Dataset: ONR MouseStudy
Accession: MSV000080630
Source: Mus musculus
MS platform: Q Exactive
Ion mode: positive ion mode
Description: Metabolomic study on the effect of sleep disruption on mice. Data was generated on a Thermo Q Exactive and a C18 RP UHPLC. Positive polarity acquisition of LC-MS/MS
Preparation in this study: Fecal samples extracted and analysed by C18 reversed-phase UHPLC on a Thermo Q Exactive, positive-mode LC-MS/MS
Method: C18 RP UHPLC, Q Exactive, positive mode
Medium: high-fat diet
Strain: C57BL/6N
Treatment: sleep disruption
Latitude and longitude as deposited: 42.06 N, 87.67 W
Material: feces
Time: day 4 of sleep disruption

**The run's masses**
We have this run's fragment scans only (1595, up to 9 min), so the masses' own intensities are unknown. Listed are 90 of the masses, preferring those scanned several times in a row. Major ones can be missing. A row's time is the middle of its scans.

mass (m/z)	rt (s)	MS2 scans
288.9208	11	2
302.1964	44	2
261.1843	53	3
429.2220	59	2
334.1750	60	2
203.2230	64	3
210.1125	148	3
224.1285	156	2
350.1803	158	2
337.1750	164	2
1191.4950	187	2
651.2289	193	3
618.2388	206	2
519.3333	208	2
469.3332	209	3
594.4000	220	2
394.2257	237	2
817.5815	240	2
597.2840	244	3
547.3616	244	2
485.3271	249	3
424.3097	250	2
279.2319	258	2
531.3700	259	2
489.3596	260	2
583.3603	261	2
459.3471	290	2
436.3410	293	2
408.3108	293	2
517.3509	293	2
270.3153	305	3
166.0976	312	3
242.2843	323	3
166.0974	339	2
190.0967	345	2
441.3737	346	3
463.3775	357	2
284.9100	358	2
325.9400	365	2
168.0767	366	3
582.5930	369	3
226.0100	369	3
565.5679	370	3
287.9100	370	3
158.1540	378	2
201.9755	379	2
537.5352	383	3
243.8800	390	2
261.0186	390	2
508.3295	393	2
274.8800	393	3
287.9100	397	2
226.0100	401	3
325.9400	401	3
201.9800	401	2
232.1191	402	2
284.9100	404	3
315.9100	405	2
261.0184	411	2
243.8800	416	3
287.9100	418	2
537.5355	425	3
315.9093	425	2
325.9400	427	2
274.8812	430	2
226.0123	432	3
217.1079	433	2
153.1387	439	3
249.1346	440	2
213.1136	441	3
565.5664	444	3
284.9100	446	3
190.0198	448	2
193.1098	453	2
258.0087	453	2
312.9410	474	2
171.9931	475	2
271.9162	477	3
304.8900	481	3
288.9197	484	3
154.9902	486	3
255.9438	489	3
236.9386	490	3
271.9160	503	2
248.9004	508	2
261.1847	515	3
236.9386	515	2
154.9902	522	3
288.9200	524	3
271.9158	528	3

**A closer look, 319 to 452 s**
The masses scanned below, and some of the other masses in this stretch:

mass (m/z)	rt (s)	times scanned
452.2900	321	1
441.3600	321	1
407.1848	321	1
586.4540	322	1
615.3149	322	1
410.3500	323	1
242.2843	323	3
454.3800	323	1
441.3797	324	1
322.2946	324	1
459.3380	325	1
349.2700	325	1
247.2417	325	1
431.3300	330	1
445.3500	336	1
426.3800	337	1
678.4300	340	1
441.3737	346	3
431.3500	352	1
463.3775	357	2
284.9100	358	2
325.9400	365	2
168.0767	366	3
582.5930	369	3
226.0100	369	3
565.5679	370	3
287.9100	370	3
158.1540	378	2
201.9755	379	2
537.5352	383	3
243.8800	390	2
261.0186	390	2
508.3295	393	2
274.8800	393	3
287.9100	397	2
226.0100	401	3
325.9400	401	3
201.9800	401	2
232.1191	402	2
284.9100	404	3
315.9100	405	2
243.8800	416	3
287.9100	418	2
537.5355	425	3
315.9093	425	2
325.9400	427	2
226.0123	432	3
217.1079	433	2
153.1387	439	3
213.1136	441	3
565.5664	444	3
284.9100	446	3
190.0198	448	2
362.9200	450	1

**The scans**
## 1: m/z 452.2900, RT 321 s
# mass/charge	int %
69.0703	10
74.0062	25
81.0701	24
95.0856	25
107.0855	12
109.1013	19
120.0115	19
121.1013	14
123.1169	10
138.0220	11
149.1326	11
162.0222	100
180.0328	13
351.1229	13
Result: Fragments with one fitting formula: 121.1013 C9H13+, 109.1013 C8H13+, 107.0855 C8H11+, 95.0856 C7H11+, 81.0701 C6H9+.

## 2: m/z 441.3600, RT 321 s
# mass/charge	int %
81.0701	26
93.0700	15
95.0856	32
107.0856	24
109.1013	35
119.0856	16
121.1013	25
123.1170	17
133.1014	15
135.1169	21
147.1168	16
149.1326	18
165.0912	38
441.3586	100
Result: Fragments with one fitting formula: 121.1013 C9H13+, 109.1013 C8H13+, 107.0856 C8H11+, 95.0856 C7H11+, 81.0701 C6H9+. Formula candidates: C26H49O5+, score 0.36.

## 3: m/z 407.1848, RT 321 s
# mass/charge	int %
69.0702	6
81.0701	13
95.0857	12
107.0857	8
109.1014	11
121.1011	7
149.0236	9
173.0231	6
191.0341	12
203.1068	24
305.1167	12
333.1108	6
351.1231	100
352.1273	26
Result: Precursor loses C4H8 to 351.1231. Assigned ions: 351.1231 C21H19O5+, 203.1068 C13H15O2+. Tentative composition C25H27O5+. (p = 0.53)

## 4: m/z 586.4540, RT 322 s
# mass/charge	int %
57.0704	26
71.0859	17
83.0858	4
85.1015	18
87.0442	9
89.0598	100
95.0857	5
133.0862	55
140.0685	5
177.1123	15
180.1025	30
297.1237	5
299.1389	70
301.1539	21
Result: Tentative composition C29H64NO10+. (p = 0.78)

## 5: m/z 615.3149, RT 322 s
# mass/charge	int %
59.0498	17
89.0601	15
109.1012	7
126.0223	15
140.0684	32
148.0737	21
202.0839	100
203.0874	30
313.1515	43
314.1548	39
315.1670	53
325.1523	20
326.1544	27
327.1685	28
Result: Assigned product ions: 314.1548 C22H20NO+, 140.0684 C5H11NNaO2+. [M+Na]+ of C33H44N4O6; best candidate, uncertain: Urobilinogen, CCC1=C(C)C(Cc2[nH]c(Cc3[nH]c(CC4NC(=O)C(C)=C4CC)c(C)c3CCC(=O)O)c(CCC(=O)O)c2C)NC1=O. (p = 0.50).
Ranked candidates for C33H44N4O6 [M+Na]+:
- 0.50 Urobilinogen, CCC1=C(C)C(Cc2[nH]c(Cc3[nH]c(CC4NC(=O)C(C)=C4CC)c(C)c3CCC(=O)O)c(CCC(=O)O)c2C)NC1=O
- 0.16 CCC1=C(C)C(Cc2[nH]c(Cc3[nH]c(CC4NC(=O)C(CC)=C4C)c(C)c3CCC(=O)O)c(CCC(=O)O)c2C)NC1=O
- 0.34 none of these

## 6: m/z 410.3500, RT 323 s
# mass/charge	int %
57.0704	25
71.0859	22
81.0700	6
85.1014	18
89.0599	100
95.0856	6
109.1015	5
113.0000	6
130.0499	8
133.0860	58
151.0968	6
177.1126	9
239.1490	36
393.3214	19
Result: [M+NH4]+ of C21H44O6; a weak lead is 2-[2-[2-[2-(2-undecoxyethoxy)ethoxy]ethoxy]ethoxy]ethanol, CCCCCCCCCCCOCCOCCOCCOCCOCCO or something close to it. (p = 0.55)

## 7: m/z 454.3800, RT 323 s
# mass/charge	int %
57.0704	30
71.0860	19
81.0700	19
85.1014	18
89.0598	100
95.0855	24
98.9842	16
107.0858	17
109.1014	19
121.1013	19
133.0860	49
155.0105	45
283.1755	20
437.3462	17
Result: Fragments with one fitting formula: 109.1014 C8H13+, 95.0855 C7H11+, 89.0598 C4H9O2+, 71.0860 C5H11+, 57.0704 C4H9+. Often a marker: 89.0598 (polyethylene glycol unit); isomers are possible.

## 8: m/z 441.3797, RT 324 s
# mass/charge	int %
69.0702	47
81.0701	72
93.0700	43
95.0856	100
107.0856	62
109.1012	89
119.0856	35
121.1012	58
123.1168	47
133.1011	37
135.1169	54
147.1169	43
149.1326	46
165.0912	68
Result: Formula candidates: C24H49N4O3+, score 0.79. If right, neutral C24H48N4O3, [M+H]+. If C24H49N4O3+: fragments: 109.1012 C8H13+, 95.0856 C7H11+, 81.0701 C6H9+.

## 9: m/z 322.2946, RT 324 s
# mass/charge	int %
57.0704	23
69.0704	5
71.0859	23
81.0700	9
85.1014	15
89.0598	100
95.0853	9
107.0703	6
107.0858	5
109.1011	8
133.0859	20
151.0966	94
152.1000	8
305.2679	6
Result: [M+NH4]+ of C17H36O4; probably 2-[2-(2-undecoxyethoxy)ethoxy]ethanol, CCCCCCCCCCCOCCOCCOCCO or a near isomer. (p = 0.71)

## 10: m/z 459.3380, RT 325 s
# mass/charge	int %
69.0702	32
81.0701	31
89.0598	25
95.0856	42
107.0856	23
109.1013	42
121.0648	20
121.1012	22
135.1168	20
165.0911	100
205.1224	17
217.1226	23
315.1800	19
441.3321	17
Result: Fragments with one fitting formula: 109.1013 C8H13+, 95.0856 C7H11+, 89.0598 C4H9O2+, 81.0701 C6H9+, 69.0702 C5H9+. Often a marker: 89.0598 (polyethylene glycol unit); isomers are possible.

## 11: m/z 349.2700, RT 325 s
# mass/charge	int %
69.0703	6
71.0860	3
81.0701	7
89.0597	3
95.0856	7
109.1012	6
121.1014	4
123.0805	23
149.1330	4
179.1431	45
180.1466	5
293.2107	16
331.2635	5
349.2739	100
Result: Assigned ions: 293.2107 C18H29O3+, 179.1431 C12H19O+, 123.0805 C8H11O+, 109.1012 C8H13+, 95.0856 C7H11+, 81.0701 C6H9+. Tentative composition C22H37O3+. (p = 0.77).
Ranked candidates for C22H36O3 [M+H]+:
- 0.09 CCCC=Cc1oc(CCCCCCCCCCC(=O)O)c(C)c1C
- 0.07 12,15-Epoxy-13,14-dimethyleicosa-10,12,14-trienoic acid, CCCCCc1oc(C=CCCCCCCCCC(=O)O)c(C)c1C
- 0.84 none of these

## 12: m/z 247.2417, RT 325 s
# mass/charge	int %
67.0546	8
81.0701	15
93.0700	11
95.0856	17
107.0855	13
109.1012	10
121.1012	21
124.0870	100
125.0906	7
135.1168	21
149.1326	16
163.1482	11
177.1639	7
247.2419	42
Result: Peaks explained: 149.1326 C11H17+, 135.1168 C10H15+, 121.1012 C9H13+, 107.0855 C8H11+, 95.0856 C7H11+, 81.0701 C6H9+. Composition C18H31+; not identified further. (p = 1.00).
Ranked candidates:
- 0.16 octadeca-7,9,12-trien-6-ol, CCCCCC=CCC=CC=CC(O)CCCCC as [M+H-H2O]+
- 0.08 octadeca-9,12,15-trien-8-ol, CCC=CCC=CCC=CC(O)CCCCCCC as [M+H-H2O]+
- 0.06 octadeca-3,6,9,12-tetraene, CCC=CCC=CCC=CCC=CCCCCC as [M+H]+
- 0.70 none of these

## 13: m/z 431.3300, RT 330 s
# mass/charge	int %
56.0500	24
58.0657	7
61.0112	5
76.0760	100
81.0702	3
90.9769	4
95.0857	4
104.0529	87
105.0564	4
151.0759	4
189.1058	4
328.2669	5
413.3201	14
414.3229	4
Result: Precursor loses H2O to 413.3201. Assigned ions: 413.3201 C23H45N2O2S+, 104.0529 C4H10NS+, 76.0760 C3H10NO+, 61.0112 C2H5S+, 58.0657 C3H8N+, 56.0500 C3H6N+. Tentative composition C23H47N2O3S+. (p = 0.87)

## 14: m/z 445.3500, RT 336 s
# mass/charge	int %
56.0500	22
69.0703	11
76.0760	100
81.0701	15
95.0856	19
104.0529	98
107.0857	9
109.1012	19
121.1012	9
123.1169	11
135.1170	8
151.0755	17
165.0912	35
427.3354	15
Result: Fragments with one fitting formula: 109.1012 C8H13+, 95.0856 C7H11+, 81.0701 C6H9+, 76.0760 C3H10NO+, 56.0500 C3H6N+.

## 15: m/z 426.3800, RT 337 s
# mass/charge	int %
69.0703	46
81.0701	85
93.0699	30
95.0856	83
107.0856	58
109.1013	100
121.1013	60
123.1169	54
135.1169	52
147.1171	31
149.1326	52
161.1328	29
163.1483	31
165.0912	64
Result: Fragments with one fitting formula: 121.1013 C9H13+, 109.1013 C8H13+, 107.0856 C8H11+, 95.0856 C7H11+, 81.0701 C6H9+.

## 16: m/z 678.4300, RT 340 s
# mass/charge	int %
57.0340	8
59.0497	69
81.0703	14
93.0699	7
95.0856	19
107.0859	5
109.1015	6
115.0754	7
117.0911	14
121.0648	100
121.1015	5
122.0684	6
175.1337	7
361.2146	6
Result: Fragments with one fitting formula: 95.0856 C7H11+, 93.0699 C7H9+, 81.0703 C6H9+, 59.0497 C3H7O+, 57.0340 C3H5O+.

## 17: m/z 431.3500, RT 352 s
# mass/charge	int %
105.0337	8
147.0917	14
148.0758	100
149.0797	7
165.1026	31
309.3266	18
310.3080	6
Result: Formula candidates: C23H47N2O5+, score 0.14.

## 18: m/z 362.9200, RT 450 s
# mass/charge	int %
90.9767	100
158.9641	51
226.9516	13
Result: Likely inorganic or metal-containing ion. (p = 0.80)

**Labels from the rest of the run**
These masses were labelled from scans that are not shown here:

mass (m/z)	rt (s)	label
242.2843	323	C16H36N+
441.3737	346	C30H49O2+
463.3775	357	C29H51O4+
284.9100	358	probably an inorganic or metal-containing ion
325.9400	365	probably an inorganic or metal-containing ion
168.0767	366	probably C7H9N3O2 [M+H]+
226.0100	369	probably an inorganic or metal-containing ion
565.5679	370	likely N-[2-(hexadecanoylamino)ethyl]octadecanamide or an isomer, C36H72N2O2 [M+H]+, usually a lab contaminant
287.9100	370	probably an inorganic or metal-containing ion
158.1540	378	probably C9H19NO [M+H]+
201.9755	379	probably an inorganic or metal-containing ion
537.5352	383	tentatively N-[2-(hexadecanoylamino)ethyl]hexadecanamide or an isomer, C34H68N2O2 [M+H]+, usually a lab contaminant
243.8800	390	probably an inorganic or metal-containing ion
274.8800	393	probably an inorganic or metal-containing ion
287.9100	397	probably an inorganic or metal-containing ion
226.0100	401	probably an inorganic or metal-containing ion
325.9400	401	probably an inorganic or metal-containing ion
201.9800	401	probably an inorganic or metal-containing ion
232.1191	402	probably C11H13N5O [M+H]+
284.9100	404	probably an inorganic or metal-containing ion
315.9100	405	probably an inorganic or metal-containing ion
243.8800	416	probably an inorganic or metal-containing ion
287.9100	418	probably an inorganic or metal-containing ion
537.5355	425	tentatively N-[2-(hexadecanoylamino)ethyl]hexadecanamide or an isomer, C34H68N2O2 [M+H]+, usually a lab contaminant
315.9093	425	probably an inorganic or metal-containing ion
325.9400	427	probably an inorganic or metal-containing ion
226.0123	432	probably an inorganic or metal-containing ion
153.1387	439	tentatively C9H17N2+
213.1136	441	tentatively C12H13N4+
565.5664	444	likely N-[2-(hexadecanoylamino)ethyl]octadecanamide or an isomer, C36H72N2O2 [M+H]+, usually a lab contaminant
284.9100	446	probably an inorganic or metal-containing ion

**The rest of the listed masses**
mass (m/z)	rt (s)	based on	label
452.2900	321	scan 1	unassigned
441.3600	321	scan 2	unassigned
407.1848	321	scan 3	tentatively C25H27O5+
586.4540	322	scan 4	tentatively C29H64NO10+
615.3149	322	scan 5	tentatively Urobilinogen, C33H44N4O6 [M+Na]+
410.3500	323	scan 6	tentatively 2-[2-[2-[2-(2-undecoxyethoxy)ethoxy]ethoxy]ethoxy]ethanol or an isomer, C21H44O6 [M+NH4]+, usually a lab contaminant
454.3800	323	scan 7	unassigned
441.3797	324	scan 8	unassigned
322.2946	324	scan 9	likely 2-[2-(2-undecoxyethoxy)ethoxy]ethanol or an isomer, C17H36O4 [M+NH4]+, usually a lab contaminant
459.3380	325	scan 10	unassigned
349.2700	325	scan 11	tentatively C22H37O3+
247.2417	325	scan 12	C18H31+
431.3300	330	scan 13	tentatively C23H47N2O3S+
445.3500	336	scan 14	unassigned
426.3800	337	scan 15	unassigned
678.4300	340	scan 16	unassigned
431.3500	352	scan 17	unassigned
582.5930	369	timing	probably [M+NH4]+ of the molecule that gives 565.5679 (likely N-[2-(hexadecanoylamino)ethyl]octadecanamide or an isomer), usually a lab contaminant
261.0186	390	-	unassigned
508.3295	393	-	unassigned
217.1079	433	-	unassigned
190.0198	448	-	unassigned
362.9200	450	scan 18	probably an inorganic or metal-containing ion

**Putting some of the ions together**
- At 370 s, 2 masses probably come from one molecule, likely N-[2-(hexadecanoylamino)ethyl]octadecanamide or an isomer (C36H72N2O2), usually a lab contaminant: 565.5679 [M+H]+ and 582.5930 [M+NH4]+.